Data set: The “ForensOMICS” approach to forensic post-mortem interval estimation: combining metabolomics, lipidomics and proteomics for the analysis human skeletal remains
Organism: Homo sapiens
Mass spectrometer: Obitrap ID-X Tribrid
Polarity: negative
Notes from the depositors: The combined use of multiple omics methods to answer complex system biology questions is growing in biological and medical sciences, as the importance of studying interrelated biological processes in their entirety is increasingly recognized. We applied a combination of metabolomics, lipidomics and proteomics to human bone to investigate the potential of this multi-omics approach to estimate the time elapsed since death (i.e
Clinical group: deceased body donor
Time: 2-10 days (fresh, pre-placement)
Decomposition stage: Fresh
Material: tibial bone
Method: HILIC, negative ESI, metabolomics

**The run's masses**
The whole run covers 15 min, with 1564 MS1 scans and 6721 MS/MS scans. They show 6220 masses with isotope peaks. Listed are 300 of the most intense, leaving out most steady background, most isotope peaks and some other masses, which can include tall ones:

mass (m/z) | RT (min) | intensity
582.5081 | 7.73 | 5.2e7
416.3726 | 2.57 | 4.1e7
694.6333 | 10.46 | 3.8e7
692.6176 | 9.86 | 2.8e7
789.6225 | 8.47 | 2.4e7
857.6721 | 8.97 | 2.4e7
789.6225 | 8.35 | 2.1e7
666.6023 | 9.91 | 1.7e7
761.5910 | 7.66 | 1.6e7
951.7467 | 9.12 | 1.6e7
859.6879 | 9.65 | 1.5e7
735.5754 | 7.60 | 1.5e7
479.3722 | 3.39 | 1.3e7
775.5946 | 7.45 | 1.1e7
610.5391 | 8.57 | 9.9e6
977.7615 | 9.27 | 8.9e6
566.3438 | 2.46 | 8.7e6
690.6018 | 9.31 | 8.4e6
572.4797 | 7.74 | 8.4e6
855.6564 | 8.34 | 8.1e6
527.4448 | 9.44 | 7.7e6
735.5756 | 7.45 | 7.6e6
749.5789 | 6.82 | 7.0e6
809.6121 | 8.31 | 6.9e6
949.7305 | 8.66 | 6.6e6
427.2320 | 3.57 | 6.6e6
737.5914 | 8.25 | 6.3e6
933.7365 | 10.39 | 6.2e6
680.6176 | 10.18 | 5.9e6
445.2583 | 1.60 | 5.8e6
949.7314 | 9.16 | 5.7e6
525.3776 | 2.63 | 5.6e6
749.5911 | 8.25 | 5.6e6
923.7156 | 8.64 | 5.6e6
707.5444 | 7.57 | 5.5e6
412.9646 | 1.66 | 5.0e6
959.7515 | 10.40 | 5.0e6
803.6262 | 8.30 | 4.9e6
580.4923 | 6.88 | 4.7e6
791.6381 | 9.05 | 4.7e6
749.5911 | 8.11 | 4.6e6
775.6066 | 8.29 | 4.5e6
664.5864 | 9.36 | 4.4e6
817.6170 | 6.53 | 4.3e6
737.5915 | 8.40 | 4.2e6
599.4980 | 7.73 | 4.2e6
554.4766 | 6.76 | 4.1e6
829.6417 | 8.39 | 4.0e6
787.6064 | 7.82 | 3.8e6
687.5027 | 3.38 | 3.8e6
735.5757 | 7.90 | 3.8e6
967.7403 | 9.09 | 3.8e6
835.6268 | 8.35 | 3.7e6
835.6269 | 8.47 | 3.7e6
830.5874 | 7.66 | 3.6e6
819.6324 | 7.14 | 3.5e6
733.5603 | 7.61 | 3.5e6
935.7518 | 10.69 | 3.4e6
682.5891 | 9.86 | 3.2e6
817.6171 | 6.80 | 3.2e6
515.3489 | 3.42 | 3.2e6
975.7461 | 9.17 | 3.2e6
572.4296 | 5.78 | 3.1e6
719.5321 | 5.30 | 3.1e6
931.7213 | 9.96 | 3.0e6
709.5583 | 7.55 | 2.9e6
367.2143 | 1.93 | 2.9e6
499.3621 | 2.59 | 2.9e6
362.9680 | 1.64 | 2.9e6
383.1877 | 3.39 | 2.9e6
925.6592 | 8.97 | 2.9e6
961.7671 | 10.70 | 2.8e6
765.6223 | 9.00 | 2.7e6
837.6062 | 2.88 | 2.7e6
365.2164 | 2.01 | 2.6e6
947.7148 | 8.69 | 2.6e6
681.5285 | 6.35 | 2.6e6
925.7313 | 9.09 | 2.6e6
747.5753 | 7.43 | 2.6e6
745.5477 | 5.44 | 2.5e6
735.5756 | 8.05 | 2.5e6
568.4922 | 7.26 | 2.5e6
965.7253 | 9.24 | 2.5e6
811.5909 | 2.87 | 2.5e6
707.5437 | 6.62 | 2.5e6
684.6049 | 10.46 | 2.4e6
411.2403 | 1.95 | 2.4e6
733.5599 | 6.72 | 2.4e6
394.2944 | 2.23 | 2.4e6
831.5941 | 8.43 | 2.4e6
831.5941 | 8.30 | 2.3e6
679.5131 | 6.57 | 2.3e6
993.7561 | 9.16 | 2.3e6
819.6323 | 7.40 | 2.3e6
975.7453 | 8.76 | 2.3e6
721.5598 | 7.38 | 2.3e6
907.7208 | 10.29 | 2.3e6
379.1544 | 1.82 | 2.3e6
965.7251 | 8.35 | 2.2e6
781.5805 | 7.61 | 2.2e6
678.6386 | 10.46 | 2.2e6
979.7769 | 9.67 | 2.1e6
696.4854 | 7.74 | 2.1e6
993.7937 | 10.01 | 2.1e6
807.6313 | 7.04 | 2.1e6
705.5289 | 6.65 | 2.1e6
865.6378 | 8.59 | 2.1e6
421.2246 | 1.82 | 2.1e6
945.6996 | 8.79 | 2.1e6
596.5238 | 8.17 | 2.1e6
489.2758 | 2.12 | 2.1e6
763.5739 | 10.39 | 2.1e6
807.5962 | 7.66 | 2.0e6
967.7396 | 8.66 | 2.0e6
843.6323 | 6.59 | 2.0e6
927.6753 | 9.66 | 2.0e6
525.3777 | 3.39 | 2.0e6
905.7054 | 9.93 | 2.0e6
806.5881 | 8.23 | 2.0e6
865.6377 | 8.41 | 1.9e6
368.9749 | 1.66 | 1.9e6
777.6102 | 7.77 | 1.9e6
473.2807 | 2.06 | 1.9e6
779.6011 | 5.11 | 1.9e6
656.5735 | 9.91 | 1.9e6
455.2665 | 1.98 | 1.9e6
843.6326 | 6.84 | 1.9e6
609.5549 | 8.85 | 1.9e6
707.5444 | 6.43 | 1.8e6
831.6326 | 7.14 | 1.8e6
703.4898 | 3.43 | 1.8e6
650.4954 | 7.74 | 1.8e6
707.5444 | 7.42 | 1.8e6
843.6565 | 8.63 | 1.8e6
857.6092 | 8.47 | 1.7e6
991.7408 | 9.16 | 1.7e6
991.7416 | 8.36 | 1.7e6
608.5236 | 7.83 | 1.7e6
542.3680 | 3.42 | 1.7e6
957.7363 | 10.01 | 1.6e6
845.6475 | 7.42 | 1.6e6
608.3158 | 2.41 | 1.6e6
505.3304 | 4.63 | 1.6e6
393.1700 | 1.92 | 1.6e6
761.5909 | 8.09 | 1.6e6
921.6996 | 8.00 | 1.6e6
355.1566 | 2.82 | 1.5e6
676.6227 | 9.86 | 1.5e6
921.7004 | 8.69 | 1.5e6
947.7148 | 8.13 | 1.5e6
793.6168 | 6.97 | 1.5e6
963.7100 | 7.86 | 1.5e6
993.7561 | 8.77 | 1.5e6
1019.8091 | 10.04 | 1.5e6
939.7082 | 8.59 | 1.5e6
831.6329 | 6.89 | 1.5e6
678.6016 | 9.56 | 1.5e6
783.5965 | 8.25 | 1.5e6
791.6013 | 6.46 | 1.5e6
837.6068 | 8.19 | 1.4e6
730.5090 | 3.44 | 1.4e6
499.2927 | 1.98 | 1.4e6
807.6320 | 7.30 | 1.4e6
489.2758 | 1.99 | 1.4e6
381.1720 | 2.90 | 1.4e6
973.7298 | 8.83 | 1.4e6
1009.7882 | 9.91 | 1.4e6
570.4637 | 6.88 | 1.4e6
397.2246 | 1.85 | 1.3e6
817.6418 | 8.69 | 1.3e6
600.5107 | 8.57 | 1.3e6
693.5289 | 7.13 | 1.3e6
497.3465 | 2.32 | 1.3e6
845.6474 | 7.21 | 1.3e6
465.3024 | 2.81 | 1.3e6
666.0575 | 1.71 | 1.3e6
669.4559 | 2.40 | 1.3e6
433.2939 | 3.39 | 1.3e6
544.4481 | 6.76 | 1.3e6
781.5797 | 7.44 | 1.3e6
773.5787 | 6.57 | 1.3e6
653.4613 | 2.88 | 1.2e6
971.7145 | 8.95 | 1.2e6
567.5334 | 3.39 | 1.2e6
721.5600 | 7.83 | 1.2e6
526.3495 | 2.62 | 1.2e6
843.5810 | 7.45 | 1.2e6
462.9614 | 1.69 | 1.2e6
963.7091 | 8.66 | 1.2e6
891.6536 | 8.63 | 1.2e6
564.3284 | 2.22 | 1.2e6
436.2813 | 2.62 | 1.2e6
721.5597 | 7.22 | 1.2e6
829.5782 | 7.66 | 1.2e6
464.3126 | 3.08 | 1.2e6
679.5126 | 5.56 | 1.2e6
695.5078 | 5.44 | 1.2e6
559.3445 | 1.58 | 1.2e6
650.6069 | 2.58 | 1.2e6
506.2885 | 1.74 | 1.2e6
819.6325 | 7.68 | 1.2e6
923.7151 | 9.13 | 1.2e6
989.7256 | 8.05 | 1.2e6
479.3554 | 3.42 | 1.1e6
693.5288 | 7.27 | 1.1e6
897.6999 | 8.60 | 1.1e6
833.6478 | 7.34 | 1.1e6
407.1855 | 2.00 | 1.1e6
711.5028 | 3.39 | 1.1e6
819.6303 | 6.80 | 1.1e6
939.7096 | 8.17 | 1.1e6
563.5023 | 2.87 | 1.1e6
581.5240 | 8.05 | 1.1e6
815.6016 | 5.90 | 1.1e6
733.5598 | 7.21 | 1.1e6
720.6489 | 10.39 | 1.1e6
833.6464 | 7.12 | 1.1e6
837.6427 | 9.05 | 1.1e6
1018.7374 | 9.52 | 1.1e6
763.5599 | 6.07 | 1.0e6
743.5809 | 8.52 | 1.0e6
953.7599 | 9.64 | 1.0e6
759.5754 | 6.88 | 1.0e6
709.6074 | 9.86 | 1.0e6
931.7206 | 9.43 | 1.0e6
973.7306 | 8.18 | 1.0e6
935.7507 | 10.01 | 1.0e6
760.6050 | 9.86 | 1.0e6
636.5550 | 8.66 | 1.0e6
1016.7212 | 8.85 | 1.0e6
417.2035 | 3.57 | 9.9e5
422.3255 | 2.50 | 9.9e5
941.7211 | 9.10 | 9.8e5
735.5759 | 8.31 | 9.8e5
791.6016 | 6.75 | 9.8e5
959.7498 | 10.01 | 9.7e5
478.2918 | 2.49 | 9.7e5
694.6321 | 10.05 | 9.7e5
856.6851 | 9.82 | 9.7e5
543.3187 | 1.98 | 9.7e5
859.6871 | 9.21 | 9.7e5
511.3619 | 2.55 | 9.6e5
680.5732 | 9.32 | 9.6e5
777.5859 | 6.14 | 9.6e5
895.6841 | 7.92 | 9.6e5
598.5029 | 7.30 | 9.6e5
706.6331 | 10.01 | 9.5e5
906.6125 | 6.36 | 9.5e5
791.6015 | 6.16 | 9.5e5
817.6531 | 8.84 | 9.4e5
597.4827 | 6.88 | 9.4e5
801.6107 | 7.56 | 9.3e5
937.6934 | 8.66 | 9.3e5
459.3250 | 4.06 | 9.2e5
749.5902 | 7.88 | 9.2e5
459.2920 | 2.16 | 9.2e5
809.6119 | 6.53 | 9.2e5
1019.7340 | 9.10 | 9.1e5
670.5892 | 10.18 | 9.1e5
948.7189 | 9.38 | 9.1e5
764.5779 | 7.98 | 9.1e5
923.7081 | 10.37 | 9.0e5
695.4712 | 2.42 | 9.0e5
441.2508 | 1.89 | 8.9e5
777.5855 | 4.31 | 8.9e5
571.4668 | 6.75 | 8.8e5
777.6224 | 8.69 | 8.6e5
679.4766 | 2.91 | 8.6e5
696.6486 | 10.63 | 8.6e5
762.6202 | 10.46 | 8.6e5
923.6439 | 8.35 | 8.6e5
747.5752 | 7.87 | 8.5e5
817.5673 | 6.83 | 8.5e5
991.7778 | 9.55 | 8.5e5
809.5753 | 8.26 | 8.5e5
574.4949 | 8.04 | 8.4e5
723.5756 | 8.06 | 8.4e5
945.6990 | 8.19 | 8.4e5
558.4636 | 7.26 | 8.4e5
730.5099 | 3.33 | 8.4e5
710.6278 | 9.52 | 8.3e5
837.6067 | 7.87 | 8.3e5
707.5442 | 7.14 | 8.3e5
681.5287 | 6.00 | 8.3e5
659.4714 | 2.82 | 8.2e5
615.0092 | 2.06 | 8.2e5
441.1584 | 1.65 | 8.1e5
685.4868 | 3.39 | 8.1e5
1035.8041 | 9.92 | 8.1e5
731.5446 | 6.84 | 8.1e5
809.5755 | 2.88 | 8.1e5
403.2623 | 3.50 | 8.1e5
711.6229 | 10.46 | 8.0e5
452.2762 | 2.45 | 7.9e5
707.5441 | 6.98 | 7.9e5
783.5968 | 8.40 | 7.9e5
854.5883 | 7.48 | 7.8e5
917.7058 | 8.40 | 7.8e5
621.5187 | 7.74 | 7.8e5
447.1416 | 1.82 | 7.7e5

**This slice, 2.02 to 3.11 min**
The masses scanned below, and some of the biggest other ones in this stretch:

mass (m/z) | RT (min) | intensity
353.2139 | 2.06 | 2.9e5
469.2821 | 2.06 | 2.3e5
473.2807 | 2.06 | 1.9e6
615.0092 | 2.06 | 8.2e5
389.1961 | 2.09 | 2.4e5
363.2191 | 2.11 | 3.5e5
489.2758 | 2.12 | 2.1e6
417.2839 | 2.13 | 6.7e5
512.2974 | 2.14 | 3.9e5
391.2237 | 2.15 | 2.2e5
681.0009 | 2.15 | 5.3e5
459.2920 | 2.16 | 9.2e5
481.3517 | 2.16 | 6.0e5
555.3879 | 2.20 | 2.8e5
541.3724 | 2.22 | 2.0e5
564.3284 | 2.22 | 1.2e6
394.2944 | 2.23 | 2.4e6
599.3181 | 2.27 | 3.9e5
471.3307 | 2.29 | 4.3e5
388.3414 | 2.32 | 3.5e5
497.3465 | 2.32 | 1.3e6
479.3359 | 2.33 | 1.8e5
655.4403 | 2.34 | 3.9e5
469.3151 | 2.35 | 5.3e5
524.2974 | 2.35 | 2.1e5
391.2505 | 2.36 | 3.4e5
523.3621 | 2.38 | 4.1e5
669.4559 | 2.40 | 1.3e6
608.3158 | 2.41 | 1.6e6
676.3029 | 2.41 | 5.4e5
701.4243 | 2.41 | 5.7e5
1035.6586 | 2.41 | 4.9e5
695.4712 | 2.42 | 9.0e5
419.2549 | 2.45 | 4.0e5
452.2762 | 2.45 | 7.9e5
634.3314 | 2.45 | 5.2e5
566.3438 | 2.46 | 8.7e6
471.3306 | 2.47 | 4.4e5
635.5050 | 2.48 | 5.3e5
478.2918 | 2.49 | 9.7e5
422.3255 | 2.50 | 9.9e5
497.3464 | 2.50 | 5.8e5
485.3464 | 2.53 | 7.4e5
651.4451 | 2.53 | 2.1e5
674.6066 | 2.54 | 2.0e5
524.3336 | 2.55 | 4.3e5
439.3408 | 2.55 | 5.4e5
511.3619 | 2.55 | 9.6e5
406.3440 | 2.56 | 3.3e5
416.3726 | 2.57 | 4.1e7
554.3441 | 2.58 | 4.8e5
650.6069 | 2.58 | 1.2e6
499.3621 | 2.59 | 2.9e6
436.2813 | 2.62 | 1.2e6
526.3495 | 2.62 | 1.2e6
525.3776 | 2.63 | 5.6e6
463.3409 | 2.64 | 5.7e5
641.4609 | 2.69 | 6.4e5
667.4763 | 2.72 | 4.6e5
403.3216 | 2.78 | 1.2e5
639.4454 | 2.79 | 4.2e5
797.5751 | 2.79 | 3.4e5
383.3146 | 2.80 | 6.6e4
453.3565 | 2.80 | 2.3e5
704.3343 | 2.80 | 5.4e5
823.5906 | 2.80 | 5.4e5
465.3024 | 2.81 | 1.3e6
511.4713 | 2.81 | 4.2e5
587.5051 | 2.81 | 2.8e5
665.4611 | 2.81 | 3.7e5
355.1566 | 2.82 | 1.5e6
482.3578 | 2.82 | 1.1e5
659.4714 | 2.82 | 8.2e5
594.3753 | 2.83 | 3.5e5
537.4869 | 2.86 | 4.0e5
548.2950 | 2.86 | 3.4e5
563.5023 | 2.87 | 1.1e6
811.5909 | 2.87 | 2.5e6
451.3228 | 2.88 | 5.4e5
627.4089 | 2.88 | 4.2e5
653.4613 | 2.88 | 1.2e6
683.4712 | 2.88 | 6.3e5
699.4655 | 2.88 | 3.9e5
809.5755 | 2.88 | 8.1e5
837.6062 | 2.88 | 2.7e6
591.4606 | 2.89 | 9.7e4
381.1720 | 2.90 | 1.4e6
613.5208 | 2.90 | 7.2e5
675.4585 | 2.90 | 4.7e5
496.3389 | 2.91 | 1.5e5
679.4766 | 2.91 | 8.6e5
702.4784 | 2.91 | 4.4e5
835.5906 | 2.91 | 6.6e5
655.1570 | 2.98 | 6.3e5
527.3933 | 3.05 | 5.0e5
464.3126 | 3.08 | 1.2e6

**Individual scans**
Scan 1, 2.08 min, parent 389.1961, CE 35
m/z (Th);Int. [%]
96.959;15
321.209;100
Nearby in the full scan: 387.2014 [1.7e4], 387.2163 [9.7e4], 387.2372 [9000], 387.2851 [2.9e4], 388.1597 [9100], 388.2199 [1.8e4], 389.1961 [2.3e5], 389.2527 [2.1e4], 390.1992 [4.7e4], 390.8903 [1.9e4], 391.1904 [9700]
Tentatively 2-(2-tridecoxyethoxy)ethyl hydrogen sulfate, CCCCCCCCCCCCCOCCOCCOS(=O)(=O)O or a related isomer (C17H36O6S, [M+Na-2H]-). Another ion of the same compound would help confirm this. (p = 0.51).
Peak formulas, by exact mass:
- m/z 321.209 C16H33O4S- (CHNaO2 lost)
- m/z 96.959 HO4S-

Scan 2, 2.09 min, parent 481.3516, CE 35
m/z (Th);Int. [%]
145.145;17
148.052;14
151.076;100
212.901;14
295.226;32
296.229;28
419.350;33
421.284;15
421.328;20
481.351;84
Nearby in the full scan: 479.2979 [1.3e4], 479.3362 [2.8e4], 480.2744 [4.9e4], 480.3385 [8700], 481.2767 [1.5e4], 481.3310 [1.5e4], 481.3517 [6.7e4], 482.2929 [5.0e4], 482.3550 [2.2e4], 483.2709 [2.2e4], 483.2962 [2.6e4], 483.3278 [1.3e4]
Ion formula C28H49O6-; adduct and structure open. This scan alone may not settle the call. (p = 0.93).
Peak formulas, by exact mass:
- m/z 481.351 C28H49O6- (precursor)
- m/z 421.328 C26H45O4- (C2H4O2 lost)
- m/z 419.350 C27H47O3- (CH2O3 lost)
- m/z 295.226 C18H31O3-
- m/z 151.076 C9H11O2-

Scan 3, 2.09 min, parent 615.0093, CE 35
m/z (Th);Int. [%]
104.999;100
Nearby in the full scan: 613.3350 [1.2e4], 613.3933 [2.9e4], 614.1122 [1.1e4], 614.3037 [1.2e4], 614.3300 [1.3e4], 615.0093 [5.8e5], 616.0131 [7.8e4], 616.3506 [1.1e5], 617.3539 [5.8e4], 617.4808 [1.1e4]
Tentative formulas, best first: C15H20O24P-, score 0.26; C22H15O21-, score 0.12. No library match.

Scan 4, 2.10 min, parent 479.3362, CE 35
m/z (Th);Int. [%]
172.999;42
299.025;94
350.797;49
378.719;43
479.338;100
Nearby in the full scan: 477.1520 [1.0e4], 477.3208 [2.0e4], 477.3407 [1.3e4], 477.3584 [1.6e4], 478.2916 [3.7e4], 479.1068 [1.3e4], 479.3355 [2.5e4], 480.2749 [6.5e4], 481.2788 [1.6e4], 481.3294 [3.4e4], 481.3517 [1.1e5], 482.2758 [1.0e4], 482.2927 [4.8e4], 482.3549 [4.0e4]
Ion formula C28H47O6-; adduct and structure open. This scan alone may not settle the call.

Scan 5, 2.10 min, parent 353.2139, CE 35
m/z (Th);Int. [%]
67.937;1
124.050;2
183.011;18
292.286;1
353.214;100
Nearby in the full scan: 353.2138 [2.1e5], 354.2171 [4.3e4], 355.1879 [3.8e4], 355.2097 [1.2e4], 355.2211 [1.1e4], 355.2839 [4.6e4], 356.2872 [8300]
Ion formula probably C20H33O3S-. This scan alone may not settle the call. (p = 0.69).
Candidates for C20H34O3S [M-H]-, with the chance of each:
- 4-dodecan-4-yl-2,5-dimethylbenzenesulfonic acid, CCCCCCCCC(CCC)c1cc(C)c(S(=O)(=O)O)cc1C 0.05
- 5-dodecan-5-yl-2,4-dimethylbenzenesulfonic acid, CCCCCCCC(CCCC)c1cc(S(=O)(=O)O)c(C)cc1C 0.04
- 4-tetradecylbenzenesulfonic acid, CCCCCCCCCCCCCCc1ccc(S(=O)(=O)O)cc1 0.03
- not listed 0.88
Peak formulas, by exact mass:
- m/z 353.214 C20H33O3S- (precursor)
- m/z 183.011 C8H7O3S-

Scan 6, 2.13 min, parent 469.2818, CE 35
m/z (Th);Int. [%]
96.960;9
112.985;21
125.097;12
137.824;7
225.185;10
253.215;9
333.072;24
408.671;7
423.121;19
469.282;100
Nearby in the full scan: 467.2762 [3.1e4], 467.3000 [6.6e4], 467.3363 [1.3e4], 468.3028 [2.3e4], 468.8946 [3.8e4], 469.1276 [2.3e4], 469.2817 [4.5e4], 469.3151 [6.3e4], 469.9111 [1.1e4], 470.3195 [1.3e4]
Formula: undetermined. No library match. The spectrum may be mixed.

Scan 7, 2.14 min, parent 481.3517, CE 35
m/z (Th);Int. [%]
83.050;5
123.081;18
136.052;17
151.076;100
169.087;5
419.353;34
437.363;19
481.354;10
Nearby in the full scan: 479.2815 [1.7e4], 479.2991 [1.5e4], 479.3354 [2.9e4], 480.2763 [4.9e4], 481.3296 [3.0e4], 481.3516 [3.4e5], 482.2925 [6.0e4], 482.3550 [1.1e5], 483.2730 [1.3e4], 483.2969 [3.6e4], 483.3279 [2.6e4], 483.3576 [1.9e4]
Likely formula C28H50O6 ([M-H]-, ion C28H49O6-). (p = 0.73).
Peak formulas, by exact mass:
- m/z 481.354 C28H49O6- (precursor)
- m/z 437.363 C27H49O4- (CO2 lost)
- m/z 419.353 C27H47O3- (CH2O3 lost)
- m/z 169.087 C9H13O3-
- m/z 151.076 C9H11O2-
- m/z 123.081 C8H11O-
- m/z 83.050 C5H7O-

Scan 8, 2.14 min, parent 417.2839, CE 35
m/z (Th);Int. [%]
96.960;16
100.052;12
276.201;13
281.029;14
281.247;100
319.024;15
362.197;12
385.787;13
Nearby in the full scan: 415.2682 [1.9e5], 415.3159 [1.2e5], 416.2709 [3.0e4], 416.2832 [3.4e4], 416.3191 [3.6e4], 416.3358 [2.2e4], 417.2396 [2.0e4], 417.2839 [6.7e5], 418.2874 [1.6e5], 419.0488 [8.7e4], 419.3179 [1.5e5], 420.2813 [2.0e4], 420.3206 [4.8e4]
Tentative formulas, best first: C22H41O7-, score 0.17. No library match.

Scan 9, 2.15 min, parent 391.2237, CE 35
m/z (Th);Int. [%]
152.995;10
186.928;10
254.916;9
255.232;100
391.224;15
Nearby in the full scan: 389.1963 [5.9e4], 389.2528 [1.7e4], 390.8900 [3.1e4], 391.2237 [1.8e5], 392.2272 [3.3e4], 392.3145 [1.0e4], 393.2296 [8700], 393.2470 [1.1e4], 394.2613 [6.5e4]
Ion formula probably C19H36O6P-. (p = 0.59).
Candidates for C19H37O6P [M-H]-, with the chance of each:
- CPA(16:0/0:0), CCCCCCCCCCCCCCCC(=O)OCC1COP(=O)(O)O1 0.49
- not listed 0.51
Peak formulas, by exact mass:
- m/z 391.224 C19H36O6P- (precursor)
- m/z 255.232 C16H31O2-
- m/z 152.995 C3H6O5P-

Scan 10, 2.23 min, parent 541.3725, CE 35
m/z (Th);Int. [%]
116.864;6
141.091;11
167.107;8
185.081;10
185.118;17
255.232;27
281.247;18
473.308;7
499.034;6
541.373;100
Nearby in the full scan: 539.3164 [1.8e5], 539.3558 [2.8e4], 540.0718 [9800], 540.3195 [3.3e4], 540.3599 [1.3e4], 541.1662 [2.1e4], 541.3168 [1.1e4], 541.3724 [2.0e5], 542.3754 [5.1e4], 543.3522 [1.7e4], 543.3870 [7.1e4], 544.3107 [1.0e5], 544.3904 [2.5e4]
Ion formula C30H53O8-; adduct and structure open. This scan alone may not settle the call. (p = 0.97).
Peak formulas, by exact mass:
- m/z 541.373 C30H53O8- (precursor)
- m/z 473.308 C25H45O8- (C5H8 lost)
- m/z 281.247 C18H33O2-
- m/z 255.232 C16H31O2-
- m/z 185.118 C10H17O3-
- m/z 185.081 C9H13O4-
- m/z 167.107 C10H15O2-
- m/z 141.091 C8H13O2-

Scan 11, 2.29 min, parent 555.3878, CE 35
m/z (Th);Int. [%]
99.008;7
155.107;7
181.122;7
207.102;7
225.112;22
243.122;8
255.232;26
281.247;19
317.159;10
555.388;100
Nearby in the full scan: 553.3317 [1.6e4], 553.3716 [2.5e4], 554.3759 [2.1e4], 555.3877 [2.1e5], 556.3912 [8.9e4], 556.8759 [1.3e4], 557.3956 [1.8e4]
Ion formula probably C31H55O8-.
Peak formulas, by exact mass:
- m/z 555.388 C31H55O8- (precursor)
- m/z 317.159 C15H25O7-
- m/z 281.247 C18H33O2-
- m/z 255.232 C16H31O2-
- m/z 243.122 C12H19O5-
- m/z 225.112 C12H17O4-
- m/z 207.102 C12H15O3-
- m/z 181.122 C11H17O2-
- m/z 155.107 C9H15O2-
- m/z 99.008 C4H3O3-

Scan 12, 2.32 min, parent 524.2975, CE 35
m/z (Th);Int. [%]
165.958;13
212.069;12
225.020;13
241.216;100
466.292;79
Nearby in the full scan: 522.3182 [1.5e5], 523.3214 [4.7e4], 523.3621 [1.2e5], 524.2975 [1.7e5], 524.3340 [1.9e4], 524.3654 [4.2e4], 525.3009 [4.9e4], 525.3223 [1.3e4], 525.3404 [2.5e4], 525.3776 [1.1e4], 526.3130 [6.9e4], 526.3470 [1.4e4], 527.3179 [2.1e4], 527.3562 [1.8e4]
Ion formula C24H47NO9P-; adduct and structure open. (p = 0.95). Likely class: Glycerophospholipids. This scan alone may not settle the call.
Peak formulas, by exact mass:
- m/z 466.292 C22H45NO7P- (C2H2O2 lost)
- m/z 241.216 C15H29O2-

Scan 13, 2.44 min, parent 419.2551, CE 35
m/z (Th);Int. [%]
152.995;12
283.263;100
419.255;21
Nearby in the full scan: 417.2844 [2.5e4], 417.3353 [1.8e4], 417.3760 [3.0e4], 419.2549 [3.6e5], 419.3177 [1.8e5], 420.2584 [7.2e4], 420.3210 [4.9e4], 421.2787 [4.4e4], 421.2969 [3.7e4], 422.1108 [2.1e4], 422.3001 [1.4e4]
Tentatively CPA(18:0/0:0), CCCCCCCCCCCCCCCCCC(=O)OCC1COP(=O)(O)O1 or a related isomer (C21H41O6P, [M-H]-). (p = 0.59).
Peak formulas, by exact mass:
- m/z 419.255 C21H40O6P- (precursor)
- m/z 283.263 C18H35O2-
- m/z 152.995 C3H6O5P-

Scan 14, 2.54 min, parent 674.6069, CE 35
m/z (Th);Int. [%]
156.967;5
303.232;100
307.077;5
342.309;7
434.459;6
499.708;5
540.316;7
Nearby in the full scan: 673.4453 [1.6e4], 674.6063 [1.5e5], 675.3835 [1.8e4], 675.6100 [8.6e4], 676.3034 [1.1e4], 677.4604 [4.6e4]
Tentative formulas, best first: C43H80NO4-, score 0.68. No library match.

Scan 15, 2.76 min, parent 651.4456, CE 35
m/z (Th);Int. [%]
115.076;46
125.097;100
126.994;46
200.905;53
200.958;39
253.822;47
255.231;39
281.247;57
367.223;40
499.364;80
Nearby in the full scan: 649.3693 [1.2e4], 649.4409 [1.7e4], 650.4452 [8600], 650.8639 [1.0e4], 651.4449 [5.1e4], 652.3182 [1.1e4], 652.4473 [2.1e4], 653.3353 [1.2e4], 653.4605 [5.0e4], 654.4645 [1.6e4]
Ion formula probably C37H63O9-. Another ion of the same compound would help confirm this. (p = 0.57).
Peak formulas, by exact mass:
- m/z 499.364 C28H51O7-
- m/z 281.247 C18H33O2-
- m/z 255.231 C16H31O2-
- m/z 125.097 C8H13O-
- m/z 115.076 C6H11O2-

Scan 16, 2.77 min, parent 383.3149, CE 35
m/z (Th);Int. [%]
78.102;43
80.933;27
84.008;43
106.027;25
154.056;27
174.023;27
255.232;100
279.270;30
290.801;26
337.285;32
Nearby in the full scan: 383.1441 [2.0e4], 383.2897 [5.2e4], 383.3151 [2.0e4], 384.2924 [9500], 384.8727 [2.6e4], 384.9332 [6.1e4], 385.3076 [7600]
Ion formula probably C23H43O4-. This scan alone may not settle the call. Much of the strong signal is not assigned to this ion. The spectrum may be mixed.

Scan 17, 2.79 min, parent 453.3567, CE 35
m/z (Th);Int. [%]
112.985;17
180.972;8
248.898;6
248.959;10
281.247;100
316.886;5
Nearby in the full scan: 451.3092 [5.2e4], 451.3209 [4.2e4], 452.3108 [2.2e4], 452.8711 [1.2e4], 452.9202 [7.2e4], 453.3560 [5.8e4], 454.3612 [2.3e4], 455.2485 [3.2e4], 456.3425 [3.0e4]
Likely formula C27H50O5 ([M-H]-, ion C27H49O5-). (p = 0.80) The spectrum may be mixed.
Candidates for C27H50O5 [M-H]-, with the chance of each:
- CCCCCCCCC=CCCCCCCCC(=O)OC(CCCCCC)C(O)C(=O)O (in silico) 0.06
- CCCCCCCCC=CCCCCCCCC(=O)OC(CCCCCCO)CC(=O)O (in silico) 0.03
- not listed 0.91
Peak formulas, by exact mass:
- m/z 281.247 C18H33O2-

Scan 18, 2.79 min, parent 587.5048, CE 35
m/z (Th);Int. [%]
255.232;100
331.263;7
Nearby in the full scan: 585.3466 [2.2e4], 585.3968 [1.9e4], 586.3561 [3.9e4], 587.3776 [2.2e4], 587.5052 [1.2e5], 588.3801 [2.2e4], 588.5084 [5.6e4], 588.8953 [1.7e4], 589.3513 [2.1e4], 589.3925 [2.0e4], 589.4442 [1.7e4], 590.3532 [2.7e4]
Tentatively 9-hexadecanoyloxydocosa-10,13,16-trienoic acid, CCCCCC=CCC=CCC=CC(CCCCCCCC(=O)O)OC(=O)CCCCCCCCCCCCCCC or a related isomer (C38H68O4, [M-H]-). (p = 0.56). Likely class: Fatty Acyls.
Peak formulas, by exact mass:
- m/z 331.263 C22H35O2-
- m/z 255.232 C16H31O2-

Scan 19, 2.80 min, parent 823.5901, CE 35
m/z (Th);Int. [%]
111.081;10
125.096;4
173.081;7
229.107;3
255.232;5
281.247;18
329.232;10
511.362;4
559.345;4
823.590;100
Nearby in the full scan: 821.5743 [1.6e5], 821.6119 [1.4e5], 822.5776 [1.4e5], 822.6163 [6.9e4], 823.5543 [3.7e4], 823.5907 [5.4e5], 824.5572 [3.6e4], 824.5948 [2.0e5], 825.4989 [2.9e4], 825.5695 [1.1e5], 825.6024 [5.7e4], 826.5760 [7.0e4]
Likely formula C47H84O11 ([M-H]-, ion C47H83O11-). (p = 0.81).
Peak formulas, by exact mass:
- m/z 823.590 C47H83O11- (precursor)
- m/z 559.345 C29H51O10-
- m/z 511.362 C29H51O7-
- m/z 329.232 C18H33O5-
- m/z 281.247 C18H33O2-
- m/z 255.232 C16H31O2-
- m/z 229.107 C11H17O5-
- m/z 173.081 C8H13O4-
- m/z 125.096 C8H13O-
- m/z 111.081 C7H11O-

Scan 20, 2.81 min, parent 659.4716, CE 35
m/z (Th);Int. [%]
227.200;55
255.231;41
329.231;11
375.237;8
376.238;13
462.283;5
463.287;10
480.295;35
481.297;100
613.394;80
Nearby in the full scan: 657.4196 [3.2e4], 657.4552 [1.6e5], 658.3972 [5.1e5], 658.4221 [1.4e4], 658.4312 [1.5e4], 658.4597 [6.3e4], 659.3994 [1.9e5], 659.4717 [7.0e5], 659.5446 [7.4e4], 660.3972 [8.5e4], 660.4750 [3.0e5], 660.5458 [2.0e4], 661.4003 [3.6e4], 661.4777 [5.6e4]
Ion formula probably C36H67O10-. (p = 0.58).
Peak formulas, by exact mass:
- m/z 481.297 C23H45O10-
- m/z 463.287 C23H43O9-
- m/z 375.237 C19H35O7-
- m/z 329.231 C18H33O5-
- m/z 255.231 C16H31O2-
- m/z 227.200 C14H27O2-

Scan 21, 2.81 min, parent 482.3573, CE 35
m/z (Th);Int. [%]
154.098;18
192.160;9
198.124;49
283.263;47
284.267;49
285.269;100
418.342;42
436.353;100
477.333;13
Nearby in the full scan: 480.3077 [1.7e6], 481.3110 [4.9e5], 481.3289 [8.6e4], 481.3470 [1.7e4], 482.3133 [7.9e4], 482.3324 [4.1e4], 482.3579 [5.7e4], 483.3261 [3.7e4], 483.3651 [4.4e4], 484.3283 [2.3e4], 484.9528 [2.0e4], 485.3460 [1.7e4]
Mass differences fit CH2O2 to 436.353, CH2O2 + H2O to 418.342. Formula: undetermined. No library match. The spectrum may be mixed.

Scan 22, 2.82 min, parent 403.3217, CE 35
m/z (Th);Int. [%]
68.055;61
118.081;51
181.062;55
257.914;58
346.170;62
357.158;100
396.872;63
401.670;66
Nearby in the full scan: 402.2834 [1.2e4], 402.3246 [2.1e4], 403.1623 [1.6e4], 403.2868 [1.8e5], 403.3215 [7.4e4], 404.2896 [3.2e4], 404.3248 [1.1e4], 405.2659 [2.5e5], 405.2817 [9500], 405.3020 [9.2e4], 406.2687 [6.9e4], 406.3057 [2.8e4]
Ion formula probably C26H43O3-. Another ion of the same compound would help confirm this. Much of the strong signal is not assigned to this ion. The spectrum may be mixed.

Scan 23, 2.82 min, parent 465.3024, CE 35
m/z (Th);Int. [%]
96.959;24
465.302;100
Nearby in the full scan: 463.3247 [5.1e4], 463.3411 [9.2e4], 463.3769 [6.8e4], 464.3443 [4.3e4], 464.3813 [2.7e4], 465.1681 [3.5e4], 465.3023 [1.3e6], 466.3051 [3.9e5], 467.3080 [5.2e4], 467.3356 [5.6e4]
Likely formula C27H46O4S ([M-H]-, ion C27H45O4S-). (p = 0.87).
Candidates for C27H46O4S [M-H]-, with the chance of each:
- cholesterol sulfate, CC(C)CCCC(C)C1CCC2C3CC=C4CC(OS(=O)(=O)O)CCC4(C)C3CCC12C 0.32
- CC(CCC(C)(C)C)C1CCC2C3CC=C4CC(OS(=O)(=O)O)CCC4(C)C3CCC12C 0.09
- CC(C)CCCC(C)C1CCC2C3CC=C4CCCC(OS(=O)(=O)O)C4(C)C3CCC12C 0.09
- CC(C)CCCC(C)C1CC2C3CC=C4CC(OS(=O)(=O)O)CCC4(C)C3CCC2(C)C1 0.08
- CCCCCCCCC1CCC2C3CC=C4CC(OS(=O)(=O)O)CCC4(C)C3CCC12C 0.04
- not listed 0.38
Peak formulas, by exact mass:
- m/z 465.302 C27H45O4S- (precursor)
- m/z 96.959 HO4S-

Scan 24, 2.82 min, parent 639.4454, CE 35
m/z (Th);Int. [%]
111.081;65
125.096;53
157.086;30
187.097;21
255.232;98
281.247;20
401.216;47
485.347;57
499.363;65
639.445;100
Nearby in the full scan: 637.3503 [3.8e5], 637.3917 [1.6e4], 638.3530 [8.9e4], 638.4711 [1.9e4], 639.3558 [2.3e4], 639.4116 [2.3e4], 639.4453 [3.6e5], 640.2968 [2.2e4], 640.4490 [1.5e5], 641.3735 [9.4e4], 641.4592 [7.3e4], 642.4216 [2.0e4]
Ion formula probably C36H63O9-.
Peak formulas, by exact mass:
- m/z 639.445 C36H63O9- (precursor)
- m/z 499.363 C28H51O7-
- m/z 485.347 C27H49O7-
- m/z 401.216 C20H33O8-
- m/z 281.247 C18H33O2-
- m/z 255.232 C16H31O2-
- m/z 187.097 C9H15O4-
- m/z 157.086 C8H13O3-
- m/z 125.096 C8H13O-
- m/z 111.081 C7H11O-

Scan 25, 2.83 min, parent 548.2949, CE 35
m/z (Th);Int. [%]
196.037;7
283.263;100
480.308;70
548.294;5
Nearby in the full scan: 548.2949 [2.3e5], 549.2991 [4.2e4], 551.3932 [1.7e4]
A weak lead: LPE 18:0, C23H48NO7P, [M-H+HCOONa]-. Another ion of the same compound would help confirm this. (p = 0.70).
Peak formulas, by exact mass:
- m/z 548.294 C24H48NNaO9P- (precursor)
- m/z 283.263 C18H35O2-

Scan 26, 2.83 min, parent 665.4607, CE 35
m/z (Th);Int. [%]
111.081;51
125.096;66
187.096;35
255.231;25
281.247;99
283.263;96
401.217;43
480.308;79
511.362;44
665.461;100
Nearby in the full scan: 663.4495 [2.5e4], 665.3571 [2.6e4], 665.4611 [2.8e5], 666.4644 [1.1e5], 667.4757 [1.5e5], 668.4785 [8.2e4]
Ion formula probably C38H65O9-.
Peak formulas, by exact mass:
- m/z 665.461 C38H65O9- (precursor)
- m/z 511.362 C29H51O7-
- m/z 401.217 C20H33O8-
- m/z 283.263 C18H35O2-
- m/z 281.247 C18H33O2-
- m/z 255.231 C16H31O2-
- m/z 187.096 C9H15O4-
- m/z 125.096 C8H13O-
- m/z 111.081 C7H11O-

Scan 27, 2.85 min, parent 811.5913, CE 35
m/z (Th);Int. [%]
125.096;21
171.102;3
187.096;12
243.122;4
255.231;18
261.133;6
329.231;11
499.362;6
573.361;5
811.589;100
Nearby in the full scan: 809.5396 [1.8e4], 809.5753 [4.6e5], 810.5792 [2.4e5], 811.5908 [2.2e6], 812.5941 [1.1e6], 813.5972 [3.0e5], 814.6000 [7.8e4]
Likely formula C46H84O11 ([M-H]-, ion C46H83O11-). (p = 0.85).
Peak formulas, by exact mass:
- m/z 811.589 C46H83O11- (precursor)
- m/z 573.361 C30H53O10-
- m/z 499.362 C28H51O7-
- m/z 329.231 C18H33O5-
- m/z 261.133 C12H21O6-
- m/z 255.231 C16H31O2-
- m/z 243.122 C12H19O5-
- m/z 187.096 C9H15O4-
- m/z 171.102 C9H15O3-
- m/z 125.096 C8H13O-

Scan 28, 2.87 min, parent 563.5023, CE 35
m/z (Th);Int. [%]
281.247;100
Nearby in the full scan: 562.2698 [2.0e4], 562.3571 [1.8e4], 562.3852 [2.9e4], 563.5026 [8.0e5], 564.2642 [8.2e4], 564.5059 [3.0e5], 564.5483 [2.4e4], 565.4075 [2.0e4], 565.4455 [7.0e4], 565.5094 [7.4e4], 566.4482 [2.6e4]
Ion formula C36H67O4-; adduct and structure open. This scan alone may not settle the call. (p = 0.94).
Peak formulas, by exact mass:
- m/z 281.247 C18H33O2-

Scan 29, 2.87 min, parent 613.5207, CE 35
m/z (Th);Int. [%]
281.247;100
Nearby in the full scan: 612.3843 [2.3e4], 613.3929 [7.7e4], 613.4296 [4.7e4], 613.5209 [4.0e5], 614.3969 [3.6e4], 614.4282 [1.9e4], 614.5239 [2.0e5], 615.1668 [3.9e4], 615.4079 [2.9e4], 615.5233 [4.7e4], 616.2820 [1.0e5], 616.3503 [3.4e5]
Ion formula probably C40H69O4-. This scan alone may not settle the call. (p = 0.83).
Peak formulas, by exact mass:
- m/z 281.247 C18H33O2-

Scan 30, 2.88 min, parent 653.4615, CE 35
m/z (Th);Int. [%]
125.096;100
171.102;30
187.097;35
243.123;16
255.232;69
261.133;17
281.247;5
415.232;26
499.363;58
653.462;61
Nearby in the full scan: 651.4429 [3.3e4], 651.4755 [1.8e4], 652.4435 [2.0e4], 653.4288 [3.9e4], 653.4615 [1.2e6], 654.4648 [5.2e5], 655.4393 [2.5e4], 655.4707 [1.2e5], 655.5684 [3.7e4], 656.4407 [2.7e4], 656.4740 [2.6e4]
Ion formula probably C37H65O9-.
Peak formulas, by exact mass:
- m/z 653.462 C37H65O9- (precursor)
- m/z 499.363 C28H51O7-
- m/z 415.232 C21H35O8-
- m/z 281.247 C18H33O2-
- m/z 261.133 C12H21O6-
- m/z 255.232 C16H31O2-
- m/z 243.123 C12H19O5-
- m/z 187.097 C9H15O4-
- m/z 171.102 C9H15O3-
- m/z 125.096 C8H13O-

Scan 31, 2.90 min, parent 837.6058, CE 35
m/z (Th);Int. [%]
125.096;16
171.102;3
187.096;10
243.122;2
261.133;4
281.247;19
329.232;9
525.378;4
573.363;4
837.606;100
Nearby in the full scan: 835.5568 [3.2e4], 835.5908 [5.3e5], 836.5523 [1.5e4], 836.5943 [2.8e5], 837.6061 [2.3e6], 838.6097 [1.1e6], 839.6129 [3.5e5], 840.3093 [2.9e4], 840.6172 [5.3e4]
Likely formula C48H86O11 ([M-H]-, ion C48H85O11-). (p = 0.81).
Peak formulas, by exact mass:
- m/z 837.606 C48H85O11- (precursor)
- m/z 573.363 C30H53O10-
- m/z 525.378 C30H53O7-
- m/z 329.232 C18H33O5-
- m/z 281.247 C18H33O2-
- m/z 261.133 C12H21O6-
- m/z 243.122 C12H19O5-
- m/z 187.096 C9H15O4-
- m/z 171.102 C9H15O3-
- m/z 125.096 C8H13O-

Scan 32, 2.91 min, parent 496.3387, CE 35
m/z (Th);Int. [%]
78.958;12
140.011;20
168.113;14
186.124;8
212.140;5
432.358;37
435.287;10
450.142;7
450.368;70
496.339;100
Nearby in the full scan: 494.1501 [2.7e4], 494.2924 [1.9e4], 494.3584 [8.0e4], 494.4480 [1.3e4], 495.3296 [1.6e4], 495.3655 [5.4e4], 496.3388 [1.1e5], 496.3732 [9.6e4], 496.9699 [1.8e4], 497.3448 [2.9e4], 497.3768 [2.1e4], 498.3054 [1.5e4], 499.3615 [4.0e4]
Likely formula C24H52NO7P ([M-H]-, ion C24H51NO7P-). The spectrum may be mixed.

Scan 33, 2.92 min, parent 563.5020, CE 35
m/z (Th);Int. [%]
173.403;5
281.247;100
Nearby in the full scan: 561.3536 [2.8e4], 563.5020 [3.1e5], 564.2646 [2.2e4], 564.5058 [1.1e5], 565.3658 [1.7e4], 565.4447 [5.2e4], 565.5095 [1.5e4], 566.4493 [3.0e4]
Ion formula C36H67O4-; adduct and structure open. This scan alone may not settle the call. (p = 0.94).
Peak formulas, by exact mass:
- m/z 281.247 C18H33O2-

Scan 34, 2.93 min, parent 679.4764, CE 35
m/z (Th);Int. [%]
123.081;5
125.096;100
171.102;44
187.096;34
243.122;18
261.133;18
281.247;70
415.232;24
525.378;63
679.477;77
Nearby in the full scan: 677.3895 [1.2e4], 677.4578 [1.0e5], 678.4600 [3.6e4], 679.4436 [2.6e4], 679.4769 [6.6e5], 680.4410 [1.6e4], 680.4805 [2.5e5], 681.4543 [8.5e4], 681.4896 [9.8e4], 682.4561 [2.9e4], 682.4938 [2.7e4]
Ion formula probably C39H67O9-.
Peak formulas, by exact mass:
- m/z 679.477 C39H67O9- (precursor)
- m/z 525.378 C30H53O7-
- m/z 415.232 C21H35O8-
- m/z 281.247 C18H33O2-
- m/z 261.133 C12H21O6-
- m/z 243.122 C12H19O5-
- m/z 187.096 C9H15O4-
- m/z 171.102 C9H15O3-
- m/z 125.096 C8H13O-
- m/z 123.081 C8H11O-

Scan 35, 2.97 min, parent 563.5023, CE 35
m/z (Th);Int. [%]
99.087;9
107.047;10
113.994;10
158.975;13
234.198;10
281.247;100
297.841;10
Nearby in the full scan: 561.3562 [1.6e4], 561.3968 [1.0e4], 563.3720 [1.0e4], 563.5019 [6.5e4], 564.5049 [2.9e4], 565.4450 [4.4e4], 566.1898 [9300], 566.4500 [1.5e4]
Ion formula probably C36H67O4-. (p = 0.61).
Peak formulas, by exact mass:
- m/z 281.247 C18H33O2-

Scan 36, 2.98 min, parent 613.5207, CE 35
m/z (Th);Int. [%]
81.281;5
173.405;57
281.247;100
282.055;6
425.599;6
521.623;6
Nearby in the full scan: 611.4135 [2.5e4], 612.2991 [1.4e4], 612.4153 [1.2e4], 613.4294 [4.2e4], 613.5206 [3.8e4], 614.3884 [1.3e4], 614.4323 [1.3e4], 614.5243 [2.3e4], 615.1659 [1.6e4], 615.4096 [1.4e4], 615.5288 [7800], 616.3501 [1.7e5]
Ion formula probably C40H69O4-. (p = 0.72) The spectrum may be mixed.
Peak formulas, by exact mass:
- m/z 281.247 C18H33O2-

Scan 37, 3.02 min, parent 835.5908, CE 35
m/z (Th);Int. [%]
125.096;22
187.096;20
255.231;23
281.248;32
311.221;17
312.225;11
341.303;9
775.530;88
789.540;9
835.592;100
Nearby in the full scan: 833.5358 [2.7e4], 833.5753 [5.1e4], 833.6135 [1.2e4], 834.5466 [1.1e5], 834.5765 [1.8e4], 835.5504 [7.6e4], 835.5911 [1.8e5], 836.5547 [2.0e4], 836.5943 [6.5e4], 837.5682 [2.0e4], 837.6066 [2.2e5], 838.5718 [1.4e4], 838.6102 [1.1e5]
Mass differences fit C2H6O to 789.540. Formula: undetermined. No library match.

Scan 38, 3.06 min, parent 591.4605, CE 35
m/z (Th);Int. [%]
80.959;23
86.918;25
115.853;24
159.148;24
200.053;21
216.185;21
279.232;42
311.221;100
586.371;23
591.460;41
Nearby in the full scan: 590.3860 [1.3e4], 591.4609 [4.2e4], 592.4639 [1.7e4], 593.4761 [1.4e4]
Ion formula probably C36H63O6-.

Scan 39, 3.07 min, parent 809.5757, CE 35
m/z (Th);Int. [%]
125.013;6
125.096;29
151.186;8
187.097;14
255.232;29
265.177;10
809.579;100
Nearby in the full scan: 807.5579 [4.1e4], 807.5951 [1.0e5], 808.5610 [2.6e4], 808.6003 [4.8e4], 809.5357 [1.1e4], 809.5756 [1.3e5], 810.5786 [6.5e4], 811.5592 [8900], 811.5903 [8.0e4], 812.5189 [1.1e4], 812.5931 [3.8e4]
Ion formula probably C46H81O11-. Another ion of the same compound would help confirm this. (p = 0.66).
Peak formulas, by exact mass:
- m/z 809.579 C46H81O11- (precursor)
- m/z 265.177 C16H25O3-
- m/z 255.232 C16H31O2-
- m/z 187.097 C9H15O4-
- m/z 125.096 C8H13O-

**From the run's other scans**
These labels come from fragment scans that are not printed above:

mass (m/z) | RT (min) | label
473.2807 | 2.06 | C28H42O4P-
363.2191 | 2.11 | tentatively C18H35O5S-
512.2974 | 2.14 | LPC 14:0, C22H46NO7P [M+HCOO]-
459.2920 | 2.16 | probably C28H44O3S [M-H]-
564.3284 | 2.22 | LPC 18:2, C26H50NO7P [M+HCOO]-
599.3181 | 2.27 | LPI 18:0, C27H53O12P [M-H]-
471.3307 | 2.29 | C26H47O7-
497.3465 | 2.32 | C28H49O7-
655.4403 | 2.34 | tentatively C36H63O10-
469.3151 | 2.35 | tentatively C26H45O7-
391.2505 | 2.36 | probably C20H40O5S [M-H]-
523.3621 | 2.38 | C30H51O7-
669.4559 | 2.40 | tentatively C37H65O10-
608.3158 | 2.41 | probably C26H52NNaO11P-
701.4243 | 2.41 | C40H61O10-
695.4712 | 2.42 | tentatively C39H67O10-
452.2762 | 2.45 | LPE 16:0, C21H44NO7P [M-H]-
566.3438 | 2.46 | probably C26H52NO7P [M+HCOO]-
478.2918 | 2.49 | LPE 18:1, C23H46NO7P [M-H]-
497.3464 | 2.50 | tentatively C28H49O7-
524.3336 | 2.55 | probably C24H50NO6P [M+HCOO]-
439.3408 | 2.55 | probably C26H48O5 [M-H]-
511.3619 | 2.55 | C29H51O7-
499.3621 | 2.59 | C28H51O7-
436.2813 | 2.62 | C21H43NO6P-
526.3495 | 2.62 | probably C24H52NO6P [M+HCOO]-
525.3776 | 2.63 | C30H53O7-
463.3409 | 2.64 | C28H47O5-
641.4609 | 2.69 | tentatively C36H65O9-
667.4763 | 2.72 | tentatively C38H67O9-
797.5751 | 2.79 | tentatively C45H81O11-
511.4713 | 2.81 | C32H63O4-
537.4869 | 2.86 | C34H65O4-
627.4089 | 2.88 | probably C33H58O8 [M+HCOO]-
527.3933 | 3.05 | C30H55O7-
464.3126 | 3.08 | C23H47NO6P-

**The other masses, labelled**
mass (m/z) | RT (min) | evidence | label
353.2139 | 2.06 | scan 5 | tentatively C20H33O3S-
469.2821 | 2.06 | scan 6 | unlabelled
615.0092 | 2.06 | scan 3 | unlabelled
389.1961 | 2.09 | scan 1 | tentatively 2-(2-tridecoxyethoxy)ethyl hydrogen sulfate or an isomer, C17H36O6S [M+Na-2H]-, usually a lab contaminant
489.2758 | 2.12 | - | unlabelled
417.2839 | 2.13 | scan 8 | unlabelled
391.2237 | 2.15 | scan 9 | tentatively C19H36O6P-
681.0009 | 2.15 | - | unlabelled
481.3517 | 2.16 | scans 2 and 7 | probably C28H50O6 [M-H]-
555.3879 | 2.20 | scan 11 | tentatively C31H55O8-
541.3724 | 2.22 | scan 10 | probably C30H53O8-
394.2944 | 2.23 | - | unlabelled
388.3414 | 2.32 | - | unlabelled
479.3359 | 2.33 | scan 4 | probably C28H47O6-
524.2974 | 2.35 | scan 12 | probably C24H47NO9P-
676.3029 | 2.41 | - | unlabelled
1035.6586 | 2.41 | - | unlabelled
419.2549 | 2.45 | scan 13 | tentatively CPA(18:0/0:0) or an isomer, C21H41O6P [M-H]-
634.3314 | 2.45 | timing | probably [M+HCOO+HCOONa]- of the molecule that gives 566.3438 (C26H52NO7P)
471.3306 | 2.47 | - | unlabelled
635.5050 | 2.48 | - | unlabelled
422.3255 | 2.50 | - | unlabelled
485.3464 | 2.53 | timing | probably [M+HCOO]- of the molecule that gives 439.3408 (C26H48O5)
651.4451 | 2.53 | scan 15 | tentatively C37H63O9-
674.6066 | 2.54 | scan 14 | unlabelled
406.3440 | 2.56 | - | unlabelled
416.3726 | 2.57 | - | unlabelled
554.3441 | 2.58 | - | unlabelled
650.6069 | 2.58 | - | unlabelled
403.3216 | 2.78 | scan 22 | tentatively C26H43O3- (the spectrum may be mixed)
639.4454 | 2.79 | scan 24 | tentatively C36H63O9-
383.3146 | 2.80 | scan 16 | tentatively C23H43O4- (the spectrum may be mixed)
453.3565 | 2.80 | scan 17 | probably C27H50O5 [M-H]- (the spectrum may be mixed)
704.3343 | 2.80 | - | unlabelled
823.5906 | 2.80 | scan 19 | probably C47H84O11 [M-H]-
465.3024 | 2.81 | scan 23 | probably C27H46O4S [M-H]-
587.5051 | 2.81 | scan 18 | tentatively 9-hexadecanoyloxydocosa-10,13,16-trienoic acid or an isomer, C38H68O4 [M-H]-
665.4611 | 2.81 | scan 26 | tentatively C38H65O9-
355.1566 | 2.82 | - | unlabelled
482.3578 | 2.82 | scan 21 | unlabelled
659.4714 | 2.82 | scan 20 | tentatively C36H67O10-
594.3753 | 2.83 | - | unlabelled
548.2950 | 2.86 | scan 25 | tentatively LPE 18:0, C23H48NO7P [M-H+HCOONa]-
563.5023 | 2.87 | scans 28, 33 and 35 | probably C36H67O4-
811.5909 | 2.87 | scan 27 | probably C46H84O11 [M-H]-
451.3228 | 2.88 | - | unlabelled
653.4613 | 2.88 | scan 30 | tentatively C37H65O9-
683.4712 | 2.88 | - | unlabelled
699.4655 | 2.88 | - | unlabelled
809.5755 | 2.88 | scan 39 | tentatively C46H81O11-
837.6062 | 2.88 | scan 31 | probably C48H86O11 [M-H]-
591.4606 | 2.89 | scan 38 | tentatively C36H63O6-
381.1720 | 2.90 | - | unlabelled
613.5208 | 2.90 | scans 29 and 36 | tentatively C40H69O4-
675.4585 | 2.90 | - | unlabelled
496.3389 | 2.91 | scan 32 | probably C24H52NO7P [M-H]- (the spectrum may be mixed)
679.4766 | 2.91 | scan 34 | tentatively C39H67O9-
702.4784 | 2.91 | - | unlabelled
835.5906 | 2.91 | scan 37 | unlabelled
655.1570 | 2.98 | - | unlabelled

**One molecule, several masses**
- At 2.46 min, 2 masses probably come from one molecule, C26H52NO7P: 566.3438 [M+HCOO]- and 634.3314 [M+HCOO+HCOONa]-.
- At 2.55 min, 2 masses probably come from one molecule, C26H48O5: 439.3408 [M-H]- and 485.3464 [M+HCOO]-.